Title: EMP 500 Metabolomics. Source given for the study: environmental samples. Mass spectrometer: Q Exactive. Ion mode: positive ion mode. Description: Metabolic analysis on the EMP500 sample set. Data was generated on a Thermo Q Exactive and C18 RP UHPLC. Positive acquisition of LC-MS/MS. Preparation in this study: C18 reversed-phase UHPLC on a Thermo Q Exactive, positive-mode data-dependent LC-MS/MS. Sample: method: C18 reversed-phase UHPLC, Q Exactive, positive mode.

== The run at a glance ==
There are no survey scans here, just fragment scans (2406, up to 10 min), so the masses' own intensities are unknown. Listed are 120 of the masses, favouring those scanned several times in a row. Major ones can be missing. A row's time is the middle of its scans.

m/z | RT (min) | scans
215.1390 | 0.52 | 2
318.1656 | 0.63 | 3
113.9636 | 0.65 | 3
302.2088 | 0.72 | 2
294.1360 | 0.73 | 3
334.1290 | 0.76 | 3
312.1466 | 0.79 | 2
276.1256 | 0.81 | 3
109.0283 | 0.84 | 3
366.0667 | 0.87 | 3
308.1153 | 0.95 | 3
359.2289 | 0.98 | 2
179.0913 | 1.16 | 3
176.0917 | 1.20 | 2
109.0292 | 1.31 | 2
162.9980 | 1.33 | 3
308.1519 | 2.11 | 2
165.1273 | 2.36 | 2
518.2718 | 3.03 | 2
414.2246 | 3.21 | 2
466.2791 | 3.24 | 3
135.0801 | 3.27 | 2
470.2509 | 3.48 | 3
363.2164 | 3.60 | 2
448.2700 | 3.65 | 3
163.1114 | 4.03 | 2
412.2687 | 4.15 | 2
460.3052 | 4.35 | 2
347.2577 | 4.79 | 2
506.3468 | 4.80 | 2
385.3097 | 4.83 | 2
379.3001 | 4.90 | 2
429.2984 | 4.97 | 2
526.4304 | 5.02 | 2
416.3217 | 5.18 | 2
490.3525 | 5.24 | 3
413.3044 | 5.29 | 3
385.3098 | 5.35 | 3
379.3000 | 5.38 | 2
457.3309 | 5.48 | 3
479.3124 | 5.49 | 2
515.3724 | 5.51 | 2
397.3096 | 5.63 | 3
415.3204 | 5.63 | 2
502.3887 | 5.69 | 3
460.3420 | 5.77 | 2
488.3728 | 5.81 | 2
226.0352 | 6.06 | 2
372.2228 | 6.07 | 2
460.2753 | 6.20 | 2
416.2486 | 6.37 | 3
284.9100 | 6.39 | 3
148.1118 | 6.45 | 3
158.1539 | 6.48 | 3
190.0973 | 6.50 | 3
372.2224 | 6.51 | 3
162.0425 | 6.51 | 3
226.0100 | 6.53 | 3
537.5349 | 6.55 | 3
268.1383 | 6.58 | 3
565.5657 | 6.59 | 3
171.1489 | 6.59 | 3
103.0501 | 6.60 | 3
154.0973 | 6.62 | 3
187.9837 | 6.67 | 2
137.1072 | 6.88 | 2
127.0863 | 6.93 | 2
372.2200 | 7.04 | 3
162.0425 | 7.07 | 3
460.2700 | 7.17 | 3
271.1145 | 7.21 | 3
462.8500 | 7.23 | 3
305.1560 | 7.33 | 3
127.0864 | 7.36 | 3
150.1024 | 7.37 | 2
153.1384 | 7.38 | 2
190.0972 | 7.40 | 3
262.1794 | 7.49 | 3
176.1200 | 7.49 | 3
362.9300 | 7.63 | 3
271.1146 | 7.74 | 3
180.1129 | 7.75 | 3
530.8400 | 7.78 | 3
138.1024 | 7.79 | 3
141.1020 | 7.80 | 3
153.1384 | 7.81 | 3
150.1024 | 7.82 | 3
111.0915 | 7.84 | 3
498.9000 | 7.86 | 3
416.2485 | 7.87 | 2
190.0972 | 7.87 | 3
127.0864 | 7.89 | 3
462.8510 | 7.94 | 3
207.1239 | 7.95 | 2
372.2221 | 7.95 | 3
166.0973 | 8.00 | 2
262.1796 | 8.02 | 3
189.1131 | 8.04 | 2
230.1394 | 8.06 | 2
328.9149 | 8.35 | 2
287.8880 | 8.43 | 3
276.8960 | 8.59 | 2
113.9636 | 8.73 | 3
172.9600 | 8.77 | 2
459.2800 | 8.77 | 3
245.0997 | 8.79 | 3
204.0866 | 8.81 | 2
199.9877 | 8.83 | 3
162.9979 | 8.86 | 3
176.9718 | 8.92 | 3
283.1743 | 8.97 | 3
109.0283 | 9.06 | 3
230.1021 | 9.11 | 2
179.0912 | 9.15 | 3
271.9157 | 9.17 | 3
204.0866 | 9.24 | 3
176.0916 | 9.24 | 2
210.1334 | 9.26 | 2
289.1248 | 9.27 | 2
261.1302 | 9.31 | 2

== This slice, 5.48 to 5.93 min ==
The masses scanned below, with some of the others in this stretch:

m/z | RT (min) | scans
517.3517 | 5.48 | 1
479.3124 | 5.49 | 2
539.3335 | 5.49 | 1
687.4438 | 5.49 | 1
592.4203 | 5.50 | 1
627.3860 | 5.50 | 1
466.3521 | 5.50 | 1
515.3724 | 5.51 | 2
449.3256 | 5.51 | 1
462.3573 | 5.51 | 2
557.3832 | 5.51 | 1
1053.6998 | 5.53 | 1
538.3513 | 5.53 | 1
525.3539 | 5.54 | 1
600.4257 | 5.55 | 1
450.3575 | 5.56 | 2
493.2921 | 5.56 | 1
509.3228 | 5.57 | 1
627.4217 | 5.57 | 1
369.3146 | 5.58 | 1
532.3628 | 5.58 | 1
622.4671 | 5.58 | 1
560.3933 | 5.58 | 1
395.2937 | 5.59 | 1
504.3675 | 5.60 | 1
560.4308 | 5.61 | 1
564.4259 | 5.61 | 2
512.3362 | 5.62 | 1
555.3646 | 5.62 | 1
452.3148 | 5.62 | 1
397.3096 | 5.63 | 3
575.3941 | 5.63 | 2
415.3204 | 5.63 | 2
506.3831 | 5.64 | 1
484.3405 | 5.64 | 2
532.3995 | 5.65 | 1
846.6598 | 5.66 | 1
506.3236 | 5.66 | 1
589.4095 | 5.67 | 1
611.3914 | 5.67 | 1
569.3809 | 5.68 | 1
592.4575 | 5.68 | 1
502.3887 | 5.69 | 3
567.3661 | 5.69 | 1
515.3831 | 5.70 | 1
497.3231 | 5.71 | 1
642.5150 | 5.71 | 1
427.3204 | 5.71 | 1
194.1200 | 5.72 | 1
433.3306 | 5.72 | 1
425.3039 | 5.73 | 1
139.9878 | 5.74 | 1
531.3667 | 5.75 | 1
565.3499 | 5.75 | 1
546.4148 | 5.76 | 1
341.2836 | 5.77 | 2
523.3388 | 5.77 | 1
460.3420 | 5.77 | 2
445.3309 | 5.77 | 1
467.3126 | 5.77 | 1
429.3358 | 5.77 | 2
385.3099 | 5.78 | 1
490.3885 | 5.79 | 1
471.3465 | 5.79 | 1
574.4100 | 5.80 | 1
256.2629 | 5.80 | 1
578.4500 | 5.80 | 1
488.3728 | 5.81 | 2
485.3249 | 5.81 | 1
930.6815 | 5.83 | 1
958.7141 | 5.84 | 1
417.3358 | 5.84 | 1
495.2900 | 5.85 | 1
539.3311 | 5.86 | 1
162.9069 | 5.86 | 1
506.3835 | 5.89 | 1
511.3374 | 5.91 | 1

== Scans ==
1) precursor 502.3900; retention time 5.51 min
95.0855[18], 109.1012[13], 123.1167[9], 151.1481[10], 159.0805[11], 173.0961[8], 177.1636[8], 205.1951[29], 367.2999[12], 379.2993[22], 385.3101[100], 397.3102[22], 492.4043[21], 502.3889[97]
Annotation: C31H52NO4+; most likely C31H48O4 as [M+NH4]+. No structure assigned. Confidence 0.98.
Peak assignments: m/z 95.0855 C7H11+ | m/z 109.1012 C8H13+ | m/z 123.1167 C9H15+ | m/z 151.1481 C11H19+ | m/z 159.0805 C11H11O+ | m/z 173.0961 C12H13O+ | m/z 177.1636 C13H21+ | m/z 205.1951 C15H25+ | m/z 367.2999 C26H39O+ | m/z 385.3101 C26H41O2+ | m/z 397.3102 C27H41O2+ | m/z 502.3889 C31H52NO4+ precursor

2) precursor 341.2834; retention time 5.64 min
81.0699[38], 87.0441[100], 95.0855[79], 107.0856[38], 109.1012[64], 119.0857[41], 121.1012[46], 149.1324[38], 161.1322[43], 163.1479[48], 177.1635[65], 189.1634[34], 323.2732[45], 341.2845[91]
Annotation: Composition C24H37O+; not identified further. Confidence 1.00.
Peak assignments: m/z 81.0699 C6H9+ | m/z 95.0855 C7H11+ | m/z 107.0856 C8H11+ | m/z 109.1012 C8H13+ | m/z 119.0857 C9H11+ | m/z 121.1012 C9H13+ | m/z 149.1324 C11H17+ | m/z 161.1322 C12H17+ | m/z 163.1479 C12H19+ | m/z 177.1635 C13H21+ | m/z 189.1634 C14H21+ | m/z 323.2732 C24H35+ (H2O lost) | m/z 341.2845 C24H37O+ precursor

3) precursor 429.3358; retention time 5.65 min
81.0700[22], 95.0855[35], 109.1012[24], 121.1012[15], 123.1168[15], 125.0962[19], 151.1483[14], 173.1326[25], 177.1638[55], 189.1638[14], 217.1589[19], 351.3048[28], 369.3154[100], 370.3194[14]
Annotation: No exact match. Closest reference: 2a-Acetoxy-3,22-stictandione, CC(=O)OC1CC2(C)C(CCC3(C)C2CCC2C4(C)CCC(C)(C)C(=O)C4CCC23C)C(C)(C)C1=O ([M+H]+ 499.3782), shifted by -70.0419 (-C4H6O). Formula C28H44O3, [M+H]+. The scaffold is a hypothesis.
Peak assignments: m/z 81.0700 C6H9+ | m/z 95.0855 C7H11+ | m/z 109.1012 C8H13+ | m/z 121.1012 C9H13+ | m/z 123.1168 C9H15+ | m/z 125.0962 C8H13O+ | m/z 173.1326 C13H17+ | m/z 177.1638 C13H21+ | m/z 189.1638 C14H21+ | m/z 351.3048 C26H39+ (C2H6O3 lost) | m/z 369.3154 C26H41O+ (C2H4O2 lost)

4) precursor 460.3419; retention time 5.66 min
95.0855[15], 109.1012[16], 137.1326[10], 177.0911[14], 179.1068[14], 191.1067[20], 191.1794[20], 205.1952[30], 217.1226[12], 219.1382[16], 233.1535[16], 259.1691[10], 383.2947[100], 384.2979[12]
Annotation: Composition C28H46NO4+; not identified further. Confidence 1.00.
Peak assignments: m/z 95.0855 C7H11+ | m/z 109.1012 C8H13+ | m/z 137.1326 C10H17+ | m/z 177.0911 C11H13O2+ | m/z 179.1068 C11H15O2+ | m/z 191.1067 C12H15O2+ | m/z 191.1794 C14H23+ | m/z 205.1952 C15H25+ | m/z 217.1226 C14H17O2+ | m/z 219.1382 C14H19O2+ | m/z 233.1535 C15H21O2+ | m/z 259.1691 C17H23O2+ | m/z 383.2947 C26H39O2+ (C2H7NO2 lost)

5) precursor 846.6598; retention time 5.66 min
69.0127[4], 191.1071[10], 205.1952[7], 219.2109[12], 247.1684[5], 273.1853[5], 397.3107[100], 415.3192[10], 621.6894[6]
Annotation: Tentative composition C54H88NO6+. This ion alone may not settle the call. Confidence 0.84.
Peak assignments: m/z 191.1071 C12H15O2+ | m/z 205.1952 C15H25+ | m/z 219.2109 C16H27+ | m/z 247.1684 C16H23O2+ | m/z 273.1853 C18H25O2+ | m/z 397.3107 C27H41O2+ | m/z 415.3192 C27H43O3+

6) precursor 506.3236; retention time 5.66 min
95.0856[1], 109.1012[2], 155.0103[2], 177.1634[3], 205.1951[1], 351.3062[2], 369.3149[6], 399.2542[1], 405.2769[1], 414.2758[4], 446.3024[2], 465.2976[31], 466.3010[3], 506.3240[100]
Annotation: Ranked ion formulas (unconfirmed): C25H49NO7P+ 0.65. Top candidate: [M+H]+ of C25H48NO7P. Under C25H49NO7P+: assigned ions: 465.2976 C23H46O7P+, 446.3024 C23H45NO5P+, 414.2758 C22H41NO4P+, 177.1634 C13H21+, 155.0103 C3H8O5P+, 109.1012 C8H13+, 95.0856 C7H11+.

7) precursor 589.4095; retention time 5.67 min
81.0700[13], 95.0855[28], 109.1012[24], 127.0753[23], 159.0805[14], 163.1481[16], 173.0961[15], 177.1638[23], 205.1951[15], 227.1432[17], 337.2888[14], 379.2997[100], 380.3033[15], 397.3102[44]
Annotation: C35H57O7+; most likely C35H56O7 as [M+H]+. No structure assigned. Confidence 0.97.
Peak assignments: m/z 81.0700 C6H9+ | m/z 95.0855 C7H11+ | m/z 109.1012 C8H13+ | m/z 127.0753 C7H11O2+ | m/z 159.0805 C11H11O+ | m/z 163.1481 C12H19+ | m/z 173.0961 C12H13O+ | m/z 177.1638 C13H21+ | m/z 205.1951 C15H25+ | m/z 227.1432 C16H19O+ | m/z 337.2888 C25H37+ | m/z 379.2997 C27H39O+ | m/z 397.3102 C27H41O2+

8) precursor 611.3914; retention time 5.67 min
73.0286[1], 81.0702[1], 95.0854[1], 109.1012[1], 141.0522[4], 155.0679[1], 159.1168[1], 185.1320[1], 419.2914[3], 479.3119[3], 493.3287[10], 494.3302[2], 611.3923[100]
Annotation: Comes out with scan 7, and the two masses fit one molecule, C35H56O7, as [M+H]+ there and [M+Na]+ here. The ion is then C35H56NaO7+.
Peak assignments: m/z 73.0286 C3H5O2+ | m/z 81.0702 C6H9+ | m/z 95.0854 C7H11+ | m/z 109.1012 C8H13+ | m/z 141.0522 C5H10NaO3+ | m/z 155.0679 C6H12NaO3+ | m/z 159.1168 C12H15+ | m/z 185.1320 C14H17+ | m/z 419.2914 C27H40NaO2+ | m/z 479.3119 C29H44NaO4+ | m/z 493.3287 C30H46NaO4+ | m/z 611.3923 C35H56NaO7+ precursor
Possible structures for C35H56O7 [M+Na]+ (probability): CC(C)=CC1CC(C2CC=C3C2(C)CCC2C(C)(CCC(=O)O)C(C(C)(C)O)CC(OC(=O)C(O)C(C)C)C32C)CO1 0.31 | CCOC1CC2C3(C)CCC4C(C)(CC)CCCC4(C)C3CC(OC(=O)CC(O)C(C)C)C2(C)C2=C1C(C)(O)OC2=O 0.13 | not listed 0.56

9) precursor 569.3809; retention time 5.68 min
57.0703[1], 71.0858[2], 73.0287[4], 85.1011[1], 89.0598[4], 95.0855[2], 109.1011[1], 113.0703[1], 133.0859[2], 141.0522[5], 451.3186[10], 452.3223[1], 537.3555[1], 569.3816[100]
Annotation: Tentative composition C33H54NaO6+. This spectrum alone may not be enough to confirm it. Confidence 0.60.
Peak assignments: m/z 57.0703 C4H9+ | m/z 71.0858 C5H11+ | m/z 73.0287 C3H5O2+ | m/z 85.1011 C6H13+ | m/z 95.0855 C7H11+ | m/z 109.1011 C8H13+ | m/z 141.0522 C5H10NaO3+ | m/z 537.3555 C32H50NaO5+ (CH4O lost) | m/z 569.3816 C33H54NaO6+ precursor
Possible structures for C33H54O6 [M+Na]+ (probability): Tris(2-ethylhexyl)trimellitate, CCCCC(CC)COC(=O)c1ccc(C(=O)OCC(CC)CCCC)c(C(=O)OCC(CC)CCCC)c1 0.12 | trioctyl benzene-1,2,4-tricarboxylate, CCCCCCCCOC(=O)c1ccc(C(=O)OCCCCCCCC)c(C(=O)OCCCCCCCC)c1 0.10 | tris(6-methylheptyl) benzene-1,3,5-tricarboxylate, CC(C)CCCCCOC(=O)c1cc(C(=O)OCCCCCC(C)C)cc(C(=O)OCCCCCC(C)C)c1 0.03 | tris(2-ethylhexyl) benzene-1,3,5-tricarboxylate, CCCCC(CC)COC(=O)c1cc(C(=O)OCC(CC)CCCC)cc(C(=O)OCC(CC)CCCC)c1 0.03 | not listed 0.72

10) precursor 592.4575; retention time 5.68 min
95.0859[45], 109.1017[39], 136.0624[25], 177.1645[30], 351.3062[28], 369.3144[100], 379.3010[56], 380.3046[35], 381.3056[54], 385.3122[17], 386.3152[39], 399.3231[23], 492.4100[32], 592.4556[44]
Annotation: By mass alone: 109.1017 C8H13+, 95.0859 C7H11+.

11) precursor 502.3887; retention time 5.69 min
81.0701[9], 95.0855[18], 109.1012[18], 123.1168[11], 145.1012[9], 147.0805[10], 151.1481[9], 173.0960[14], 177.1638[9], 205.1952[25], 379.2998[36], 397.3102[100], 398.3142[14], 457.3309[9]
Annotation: C31H52NO4+; most likely C31H48O4 as [M+NH4]+. No structure assigned. Confidence 0.99.
Peak assignments: m/z 81.0701 C6H9+ | m/z 95.0855 C7H11+ | m/z 109.1012 C8H13+ | m/z 123.1168 C9H15+ | m/z 145.1012 C11H13+ | m/z 147.0805 C10H11O+ | m/z 151.1481 C11H19+ | m/z 173.0960 C12H13O+ | m/z 177.1638 C13H21+ | m/z 205.1952 C15H25+ | m/z 397.3102 C27H41O2+ | m/z 457.3309 C29H45O4+ (C2H7N lost)

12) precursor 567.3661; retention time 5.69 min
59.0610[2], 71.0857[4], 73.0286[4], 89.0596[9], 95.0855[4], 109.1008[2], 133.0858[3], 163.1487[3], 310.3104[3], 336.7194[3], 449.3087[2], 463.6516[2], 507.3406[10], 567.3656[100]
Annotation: By mass alone: 163.1487 C12H19+, 133.0858 C6H13O3+, 109.1008 C8H13+, 95.0855 C7H11+, 89.0596 C4H9O2+, 73.0286 C3H5O2+, 71.0857 C5H11+, 59.0610 C2H7N2+.

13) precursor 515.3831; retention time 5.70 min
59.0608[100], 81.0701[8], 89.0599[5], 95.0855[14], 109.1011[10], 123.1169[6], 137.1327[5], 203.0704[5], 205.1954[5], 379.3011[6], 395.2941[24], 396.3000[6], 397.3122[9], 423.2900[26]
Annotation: Ranked ion formulas (unconfirmed): C31H51N2O4+ 0.59. Under C31H51N2O4+: fragment formulas: 423.2900 C28H39O3+, 395.2941 C27H39O2+, 379.3011 C27H39O+, 205.1954 C15H25+, 203.0704 C12H11O3+, 137.1327 C10H17+, 123.1169 C9H15+, 109.1011 C8H13+, 95.0855 C7H11+, 81.0701 C6H9+, 59.0608 C2H7N2+.

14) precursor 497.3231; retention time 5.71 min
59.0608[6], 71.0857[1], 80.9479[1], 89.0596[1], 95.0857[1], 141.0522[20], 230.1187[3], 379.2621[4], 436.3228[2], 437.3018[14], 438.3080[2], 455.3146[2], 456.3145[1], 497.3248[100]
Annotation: Tentative composition C29H46NaO5+. Confidence 0.73.
Peak assignments: m/z 71.0857 C5H11+ | m/z 95.0857 C7H11+ | m/z 141.0522 C5H10NaO3+ | m/z 437.3018 C27H42NaO3+ (C2H4O2 lost) | m/z 497.3248 C29H46NaO5+ precursor

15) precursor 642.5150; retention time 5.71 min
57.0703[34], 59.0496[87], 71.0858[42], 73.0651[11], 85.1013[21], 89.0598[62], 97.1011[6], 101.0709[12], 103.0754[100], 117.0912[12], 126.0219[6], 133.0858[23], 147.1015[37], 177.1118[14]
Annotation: C33H72NO10+; most likely C33H68O10 as [M+NH4]+. No structure assigned. Confidence 0.94.
Peak assignments: m/z 57.0703 C4H9+ | m/z 59.0496 C3H7O+ | m/z 71.0858 C5H11+ | m/z 73.0651 C4H9O+ | m/z 85.1013 C6H13+ | m/z 89.0598 C4H9O2+ | m/z 97.1011 C7H13+ | m/z 103.0754 C5H11O2+ | m/z 117.0912 C6H13O2+ | m/z 133.0858 C6H13O3+ | m/z 147.1015 C7H15O3+ | m/z 177.1118 C8H17O4+
Possible structures for C33H68O10 [M+NH4]+ (probability): CCCCCCCCCCCCCCOCCOCCOCCOCCOCCOCCOCCOCCOCCOC (in silico) 0.22 | not listed 0.78

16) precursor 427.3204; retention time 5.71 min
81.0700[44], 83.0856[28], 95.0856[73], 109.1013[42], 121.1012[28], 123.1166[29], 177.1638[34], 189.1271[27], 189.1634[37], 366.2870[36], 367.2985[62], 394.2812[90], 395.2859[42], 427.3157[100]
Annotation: Mass differences fit C2H4O2 to 367.2985. By mass alone: 123.1166 C9H15+, 121.1012 C9H13+, 109.1013 C8H13+, 95.0856 C7H11+, 83.0856 C6H11+, 81.0700 C6H9+.

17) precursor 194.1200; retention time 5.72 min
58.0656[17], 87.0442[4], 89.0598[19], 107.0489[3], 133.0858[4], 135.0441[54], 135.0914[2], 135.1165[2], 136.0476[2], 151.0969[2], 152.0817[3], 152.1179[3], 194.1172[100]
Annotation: C11H16NO2+; most likely C11H15NO2 as [M+H]+. No structure assigned. Confidence 0.89.
Peak assignments: m/z 58.0656 C3H8N+ | m/z 87.0442 C4H7O2+ | m/z 107.0489 C7H7O+ (C4H9NO lost) | m/z 135.0441 C8H7O2+ (C3H9N lost) | m/z 194.1172 C11H16NO2+ precursor

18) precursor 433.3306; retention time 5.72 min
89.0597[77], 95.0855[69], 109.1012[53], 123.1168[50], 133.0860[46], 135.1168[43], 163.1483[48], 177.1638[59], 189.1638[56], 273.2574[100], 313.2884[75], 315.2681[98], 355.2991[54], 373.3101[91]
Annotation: Composition C27H45O4+; not identified further. Confidence 0.99.
Peak assignments: m/z 95.0855 C7H11+ | m/z 109.1012 C8H13+ | m/z 123.1168 C9H15+ | m/z 135.1168 C10H15+ | m/z 163.1483 C12H19+ | m/z 177.1638 C13H21+ | m/z 189.1638 C14H21+ | m/z 273.2574 C20H33+ | m/z 313.2884 C23H37+ | m/z 315.2681 C22H35O+ | m/z 355.2991 C25H39O+ (C2H6O3 lost) | m/z 373.3101 C25H41O2+ (C2H4O2 lost)

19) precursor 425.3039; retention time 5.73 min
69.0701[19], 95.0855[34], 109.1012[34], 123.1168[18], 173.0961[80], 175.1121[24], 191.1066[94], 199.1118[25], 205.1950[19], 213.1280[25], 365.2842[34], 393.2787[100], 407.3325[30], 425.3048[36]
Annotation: Tentative composition C21H46O6P+. A better scan would help confirm this. Confidence 0.63.
Peak assignments: m/z 69.0701 C5H9+ | m/z 95.0855 C7H11+ | m/z 109.1012 C8H13+ | m/z 123.1168 C9H15+ | m/z 173.0961 C12H13O+ | m/z 175.1121 C12H15O+ | m/z 191.1066 C12H15O2+ | m/z 205.1950 C15H25+ | m/z 425.3048 C21H46O6P+ precursor

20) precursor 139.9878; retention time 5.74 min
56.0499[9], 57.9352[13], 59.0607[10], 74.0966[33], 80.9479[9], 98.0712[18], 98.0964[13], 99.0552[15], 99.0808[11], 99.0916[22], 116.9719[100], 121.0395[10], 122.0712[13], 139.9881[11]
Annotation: Likely nickel adduct ion: NiC4H6N2+. Confidence 0.60.

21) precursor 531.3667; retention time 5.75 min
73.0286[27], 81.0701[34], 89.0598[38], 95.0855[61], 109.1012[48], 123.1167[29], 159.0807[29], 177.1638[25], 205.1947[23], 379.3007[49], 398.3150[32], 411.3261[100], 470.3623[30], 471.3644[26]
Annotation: C32H51O6+; most likely C32H50O6 as [M+H]+. No structure assigned. Confidence 0.73.
Peak assignments: m/z 73.0286 C3H5O2+ | m/z 81.0701 C6H9+ | m/z 95.0855 C7H11+ | m/z 109.1012 C8H13+ | m/z 123.1167 C9H15+ | m/z 159.0807 C11H11O+ | m/z 177.1638 C13H21+ | m/z 205.1947 C15H25+ | m/z 379.3007 C27H39O+ | m/z 411.3261 C28H43O2+
Possible structures for C32H50O6 [M+H]+ (probability): CCC1(C)CCCC2(C)C1CCC1(C)C2CC(OC(C)=O)C2(C)C(C(C)=O)C(C(C)=O)C(OC(C)=O)CC12 (in silico) 0.06 | CCC(=O)OC1CC2C3(C)CCC4C(C)(CC)CCCC4(C)C3CC(OC(C)=O)C2(C)C(C=O)C1C(C)=O 0.04 | not listed 0.90

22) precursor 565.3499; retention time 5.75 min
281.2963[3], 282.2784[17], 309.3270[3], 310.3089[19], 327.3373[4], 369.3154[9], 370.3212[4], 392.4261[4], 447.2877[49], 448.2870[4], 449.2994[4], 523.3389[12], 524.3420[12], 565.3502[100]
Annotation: Tentative composition C33H50NaO6+. Confidence 0.82.
Peak assignments: m/z 369.3154 C26H41O+ | m/z 523.3389 C31H48NaO5+ (C2H2O lost) | m/z 565.3502 C33H50NaO6+ precursor

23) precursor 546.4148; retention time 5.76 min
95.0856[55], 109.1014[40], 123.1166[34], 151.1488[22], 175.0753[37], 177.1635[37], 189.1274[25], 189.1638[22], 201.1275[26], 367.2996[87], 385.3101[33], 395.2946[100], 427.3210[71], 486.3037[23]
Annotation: C33H56NO5+; most likely C33H52O5 as [M+NH4]+. No structure assigned. Confidence 0.99.
Peak assignments: m/z 95.0856 C7H11+ | m/z 109.1014 C8H13+ | m/z 123.1166 C9H15+ | m/z 151.1488 C11H19+ | m/z 175.0753 C11H11O2+ | m/z 177.1635 C13H21+ | m/z 189.1274 C13H17O+ | m/z 189.1638 C14H21+ | m/z 201.1275 C14H17O+ | m/z 367.2996 C26H39O+ | m/z 385.3101 C26H41O2+ | m/z 427.3210 C28H43O3+

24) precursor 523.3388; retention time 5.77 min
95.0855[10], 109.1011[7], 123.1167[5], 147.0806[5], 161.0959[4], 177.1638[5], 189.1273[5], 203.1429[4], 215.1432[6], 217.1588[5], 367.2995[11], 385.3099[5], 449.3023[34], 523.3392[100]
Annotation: By mass alone: 123.1167 C9H15+, 109.1011 C8H13+, 95.0855 C7H11+. Ranked ion formulas (unconfirmed): C31H48NaO5+ 0.10.

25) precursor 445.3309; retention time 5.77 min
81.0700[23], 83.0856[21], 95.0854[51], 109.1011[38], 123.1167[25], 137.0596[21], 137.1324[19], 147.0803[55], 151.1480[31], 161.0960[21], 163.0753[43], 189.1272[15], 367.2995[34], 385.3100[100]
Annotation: Composition C28H45O4+; not identified further. Confidence 1.00.
Peak assignments: m/z 81.0700 C6H9+ | m/z 83.0856 C6H11+ | m/z 95.0854 C7H11+ | m/z 109.1011 C8H13+ | m/z 123.1167 C9H15+ | m/z 137.0596 C8H9O2+ | m/z 137.1324 C10H17+ | m/z 147.0803 C10H11O+ | m/z 151.1480 C11H19+ | m/z 161.0960 C11H13O+ | m/z 163.0753 C10H11O2+ | m/z 189.1272 C13H17O+ | m/z 367.2995 C26H39O+ (C2H6O3 lost) | m/z 385.3100 C26H41O2+ (C2H4O2 lost)

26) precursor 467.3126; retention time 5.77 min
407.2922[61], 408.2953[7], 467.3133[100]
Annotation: C28H44NaO4+; most likely C28H44O4 as [M+Na]+. No structure assigned. Confidence 0.97.
Peak assignments: m/z 407.2922 C26H40NaO2+ (C2H4O2 lost) | m/z 467.3133 C28H44NaO4+ precursor

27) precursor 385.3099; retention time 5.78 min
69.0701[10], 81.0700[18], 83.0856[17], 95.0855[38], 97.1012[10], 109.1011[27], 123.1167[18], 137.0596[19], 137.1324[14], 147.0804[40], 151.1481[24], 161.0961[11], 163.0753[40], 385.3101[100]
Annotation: Composition C26H41O2+; not identified further. Confidence 1.00.
Peak assignments: m/z 69.0701 C5H9+ | m/z 81.0700 C6H9+ | m/z 83.0856 C6H11+ | m/z 95.0855 C7H11+ | m/z 97.1012 C7H13+ | m/z 109.1011 C8H13+ | m/z 123.1167 C9H15+ | m/z 137.0596 C8H9O2+ | m/z 137.1324 C10H17+ | m/z 147.0804 C10H11O+ | m/z 151.1481 C11H19+ | m/z 161.0961 C11H13O+ | m/z 163.0753 C10H11O2+ | m/z 385.3101 C26H41O2+ precursor

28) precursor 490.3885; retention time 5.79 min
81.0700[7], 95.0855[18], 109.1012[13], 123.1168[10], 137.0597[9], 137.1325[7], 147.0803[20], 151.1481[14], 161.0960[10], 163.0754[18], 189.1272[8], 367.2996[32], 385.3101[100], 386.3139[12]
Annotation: C30H52NO4+; most likely C30H48O4 as [M+NH4]+. No structure assigned. Confidence 0.98.
Peak assignments: m/z 81.0700 C6H9+ | m/z 95.0855 C7H11+ | m/z 109.1012 C8H13+ | m/z 123.1168 C9H15+ | m/z 137.0597 C8H9O2+ | m/z 137.1325 C10H17+ | m/z 147.0803 C10H11O+ | m/z 151.1481 C11H19+ | m/z 161.0960 C11H13O+ | m/z 163.0754 C10H11O2+ | m/z 189.1272 C13H17O+ | m/z 385.3101 C26H41O2+

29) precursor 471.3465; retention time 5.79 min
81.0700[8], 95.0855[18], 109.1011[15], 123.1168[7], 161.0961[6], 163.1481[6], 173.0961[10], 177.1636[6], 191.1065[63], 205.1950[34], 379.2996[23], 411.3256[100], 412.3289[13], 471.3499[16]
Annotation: Composition C30H47O4+; not identified further. Confidence 1.00.
Peak assignments: m/z 81.0700 C6H9+ | m/z 95.0855 C7H11+ | m/z 109.1011 C8H13+ | m/z 123.1168 C9H15+ | m/z 161.0961 C11H13O+ | m/z 163.1481 C12H19+ | m/z 173.0961 C12H13O+ | m/z 177.1636 C13H21+ | m/z 191.1065 C12H15O2+ | m/z 205.1950 C15H25+ | m/z 379.2996 C27H39O+ (C3H8O3 lost) | m/z 411.3256 C28H43O2+ (C2H4O2 lost) | m/z 471.3499 C30H47O4+ precursor

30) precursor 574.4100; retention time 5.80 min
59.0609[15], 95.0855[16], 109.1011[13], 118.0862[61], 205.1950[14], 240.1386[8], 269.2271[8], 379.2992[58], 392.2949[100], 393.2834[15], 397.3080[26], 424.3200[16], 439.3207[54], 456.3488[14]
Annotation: Tentative composition C34H56NO6+. Confidence 0.60.
Peak assignments: m/z 95.0855 C7H11+ | m/z 109.1011 C8H13+ | m/z 205.1950 C15H25+ | m/z 240.1386 C16H18NO+ | m/z 269.2271 C20H29+ | m/z 379.2992 C27H39O+ | m/z 424.3200 C28H42NO2+ | m/z 439.3207 C29H43O3+ | m/z 456.3488 C29H46NO3+

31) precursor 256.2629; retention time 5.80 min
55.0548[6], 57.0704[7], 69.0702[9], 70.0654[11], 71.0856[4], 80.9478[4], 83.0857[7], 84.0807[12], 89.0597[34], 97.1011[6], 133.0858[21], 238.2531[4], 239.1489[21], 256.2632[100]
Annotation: C16H34NO+; most likely C16H33NO as [M+H]+. No structure assigned.

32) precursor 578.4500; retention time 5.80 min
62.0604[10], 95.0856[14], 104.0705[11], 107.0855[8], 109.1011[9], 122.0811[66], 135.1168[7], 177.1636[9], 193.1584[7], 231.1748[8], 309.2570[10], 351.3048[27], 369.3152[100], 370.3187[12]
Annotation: By mass alone: 135.1168 C10H15+, 122.0811 C4H12NO3+, 109.1011 C8H13+, 107.0855 C8H11+, 104.0705 C4H10NO2+, 95.0856 C7H11+, 62.0604 C2H8NO+.

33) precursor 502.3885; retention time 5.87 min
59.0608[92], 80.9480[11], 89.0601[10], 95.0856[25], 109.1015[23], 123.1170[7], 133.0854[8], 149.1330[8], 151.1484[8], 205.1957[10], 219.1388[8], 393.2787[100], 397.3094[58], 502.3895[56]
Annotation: Composition C31H52NO4+; not identified further. A better scan would help confirm this.

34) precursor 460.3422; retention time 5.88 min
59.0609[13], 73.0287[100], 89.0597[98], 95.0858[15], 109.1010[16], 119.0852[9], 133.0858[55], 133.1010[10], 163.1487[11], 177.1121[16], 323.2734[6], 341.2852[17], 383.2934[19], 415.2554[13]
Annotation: Tentative composition C28H46NO4+. Confidence 0.58.
Peak assignments: m/z 73.0287 C3H5O2+ | m/z 95.0858 C7H11+ | m/z 109.1010 C8H13+ | m/z 119.0852 C9H11+ | m/z 133.1010 C10H13+ | m/z 163.1487 C12H19+ | m/z 323.2734 C24H35+ | m/z 341.2852 C24H37O+ | m/z 383.2934 C26H39O2+ (C2H7NO2 lost)

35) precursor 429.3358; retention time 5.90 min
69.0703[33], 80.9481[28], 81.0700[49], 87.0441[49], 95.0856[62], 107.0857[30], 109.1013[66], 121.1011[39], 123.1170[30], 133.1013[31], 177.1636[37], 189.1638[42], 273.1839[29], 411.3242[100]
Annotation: C28H45O3+; most likely C28H44O3 as [M+H]+. No structure assigned. Confidence 0.85.
Peak assignments: m/z 69.0703 C5H9+ | m/z 81.0700 C6H9+ | m/z 87.0441 C4H7O2+ | m/z 95.0856 C7H11+ | m/z 107.0857 C8H11+ | m/z 109.1013 C8H13+ | m/z 121.1011 C9H13+ | m/z 123.1170 C9H15+ | m/z 133.1013 C10H13+ | m/z 177.1636 C13H21+ | m/z 189.1638 C14H21+ | m/z 273.1839 C18H25O2+ | m/z 411.3242 C28H43O2+ (H2O lost)

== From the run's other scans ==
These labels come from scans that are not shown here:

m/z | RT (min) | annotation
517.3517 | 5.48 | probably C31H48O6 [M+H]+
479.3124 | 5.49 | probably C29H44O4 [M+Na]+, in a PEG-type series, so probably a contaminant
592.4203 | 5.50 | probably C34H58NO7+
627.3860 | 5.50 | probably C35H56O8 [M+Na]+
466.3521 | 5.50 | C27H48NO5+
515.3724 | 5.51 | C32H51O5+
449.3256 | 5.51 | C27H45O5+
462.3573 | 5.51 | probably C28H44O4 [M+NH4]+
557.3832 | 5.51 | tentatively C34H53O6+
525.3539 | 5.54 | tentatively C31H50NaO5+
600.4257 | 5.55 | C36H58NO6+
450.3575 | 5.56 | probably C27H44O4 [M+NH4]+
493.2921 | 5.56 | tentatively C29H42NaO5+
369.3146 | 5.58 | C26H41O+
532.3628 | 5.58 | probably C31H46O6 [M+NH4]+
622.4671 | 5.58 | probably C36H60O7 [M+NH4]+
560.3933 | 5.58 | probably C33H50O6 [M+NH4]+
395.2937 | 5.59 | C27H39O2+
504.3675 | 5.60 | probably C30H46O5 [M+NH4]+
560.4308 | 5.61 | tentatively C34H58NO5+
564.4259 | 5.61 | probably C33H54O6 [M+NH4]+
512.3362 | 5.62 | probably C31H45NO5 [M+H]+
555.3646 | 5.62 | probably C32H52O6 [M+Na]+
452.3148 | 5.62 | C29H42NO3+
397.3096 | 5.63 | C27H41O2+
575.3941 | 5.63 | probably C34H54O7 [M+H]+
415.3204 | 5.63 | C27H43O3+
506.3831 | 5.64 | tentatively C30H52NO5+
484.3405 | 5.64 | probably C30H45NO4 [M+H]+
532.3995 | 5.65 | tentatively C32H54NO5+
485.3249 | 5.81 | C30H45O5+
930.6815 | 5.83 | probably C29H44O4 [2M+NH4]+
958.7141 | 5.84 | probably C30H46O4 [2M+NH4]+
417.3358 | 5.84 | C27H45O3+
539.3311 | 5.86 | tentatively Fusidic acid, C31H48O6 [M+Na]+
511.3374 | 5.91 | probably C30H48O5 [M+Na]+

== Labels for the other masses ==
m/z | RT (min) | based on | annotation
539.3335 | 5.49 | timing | probably [M+Na]+ of the molecule that gives 517.3517 (C31H48O6)
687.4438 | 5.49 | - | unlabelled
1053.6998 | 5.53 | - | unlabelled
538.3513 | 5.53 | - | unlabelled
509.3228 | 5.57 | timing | probably [M+Na]+ of the molecule that gives 504.3675 (C30H46O5)
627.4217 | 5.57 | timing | probably [M+Na]+ of the molecule that gives 622.4671 (C36H60O7)
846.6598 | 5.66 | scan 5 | tentatively C54H88NO6+
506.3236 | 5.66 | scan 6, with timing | probably [M+Na]+ of the molecule that gives 484.3405 (C30H45NO4)
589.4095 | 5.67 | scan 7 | probably C35H56O7 [M+H]+
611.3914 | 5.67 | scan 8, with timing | probably [M+Na]+ of the molecule that gives 589.4095 (C35H56O7)
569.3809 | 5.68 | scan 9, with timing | probably [M+Na]+ of the molecule that gives 564.4259 (C33H54O6)
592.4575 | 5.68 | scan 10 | unlabelled
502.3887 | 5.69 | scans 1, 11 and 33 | probably C31H48O4 [M+NH4]+
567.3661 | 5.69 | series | probably an ethoxylated polymer, in a series 44.026 Da apart in neutral mass
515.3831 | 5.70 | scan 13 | unlabelled
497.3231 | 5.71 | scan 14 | tentatively C29H46NaO5+
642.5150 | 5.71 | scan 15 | probably C33H68O10 [M+NH4]+
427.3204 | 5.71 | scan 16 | unlabelled
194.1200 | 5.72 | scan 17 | probably C11H15NO2 [M+H]+
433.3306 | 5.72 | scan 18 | C27H45O4+
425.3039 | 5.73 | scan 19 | tentatively C21H46O6P+
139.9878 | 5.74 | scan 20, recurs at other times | probably a nickel adduct ion (perhaps background, or a peak's tail)
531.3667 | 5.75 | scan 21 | probably C32H50O6 [M+H]+
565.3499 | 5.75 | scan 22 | tentatively C33H50NaO6+
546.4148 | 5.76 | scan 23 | probably C33H52O5 [M+NH4]+
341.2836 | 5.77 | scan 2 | C24H37O+
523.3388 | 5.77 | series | probably an ethoxylated polymer, in a series 44.026 Da apart in neutral mass
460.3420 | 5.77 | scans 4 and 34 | C28H46NO4+
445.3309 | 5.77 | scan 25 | C28H45O4+
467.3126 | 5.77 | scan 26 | probably C28H44O4 [M+Na]+
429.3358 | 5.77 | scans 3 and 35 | probably C28H44O3 [M+H]+
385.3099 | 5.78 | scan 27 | C26H41O2+
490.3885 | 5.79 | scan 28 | probably C30H48O4 [M+NH4]+
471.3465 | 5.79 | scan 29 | C30H47O4+
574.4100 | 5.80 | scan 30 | tentatively C34H56NO6+
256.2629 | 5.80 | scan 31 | probably C16H33NO [M+H]+
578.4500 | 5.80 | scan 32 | unlabelled
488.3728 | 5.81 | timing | probably [M+NH4]+ of the molecule that gives 958.7141 (C30H46O4)
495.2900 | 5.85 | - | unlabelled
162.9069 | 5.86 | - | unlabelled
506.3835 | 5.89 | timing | probably [M+NH4]+ of the molecule that gives 511.3374 (C30H48O5)

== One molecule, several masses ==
- At 5.48 min, 2 masses probably come from one molecule, C31H48O6: 517.3517 [M+H]+ and 539.3335 [M+Na]+.
- At 5.58 min, 2 masses probably come from one molecule, C36H60O7: 622.4671 [M+NH4]+ and 627.4217 [M+Na]+.
- At 5.60 min, 2 masses probably come from one molecule, C30H46O5: 504.3675 [M+NH4]+ and 509.3228 [M+Na]+.
- At 5.61 min, 2 masses probably come from one molecule, C33H54O6: 564.4259 [M+NH4]+ and 569.3809 [M+Na]+.
- At 5.64 min, 2 masses probably come from one molecule, C30H45NO4: 484.3405 [M+H]+ and 506.3236 [M+Na]+.
- At 5.67 min, 2 masses probably come from one molecule, C35H56O7: 589.4095 [M+H]+ and 611.3914 [M+Na]+.
- At 5.84 min, 2 masses probably come from one molecule, C30H46O4: 958.7141 [2M+NH4]+ and 488.3728 [M+NH4]+.
- At 5.91 min, 2 masses probably come from one molecule, C30H48O5: 511.3374 [M+Na]+ and 506.3835 [M+NH4]+.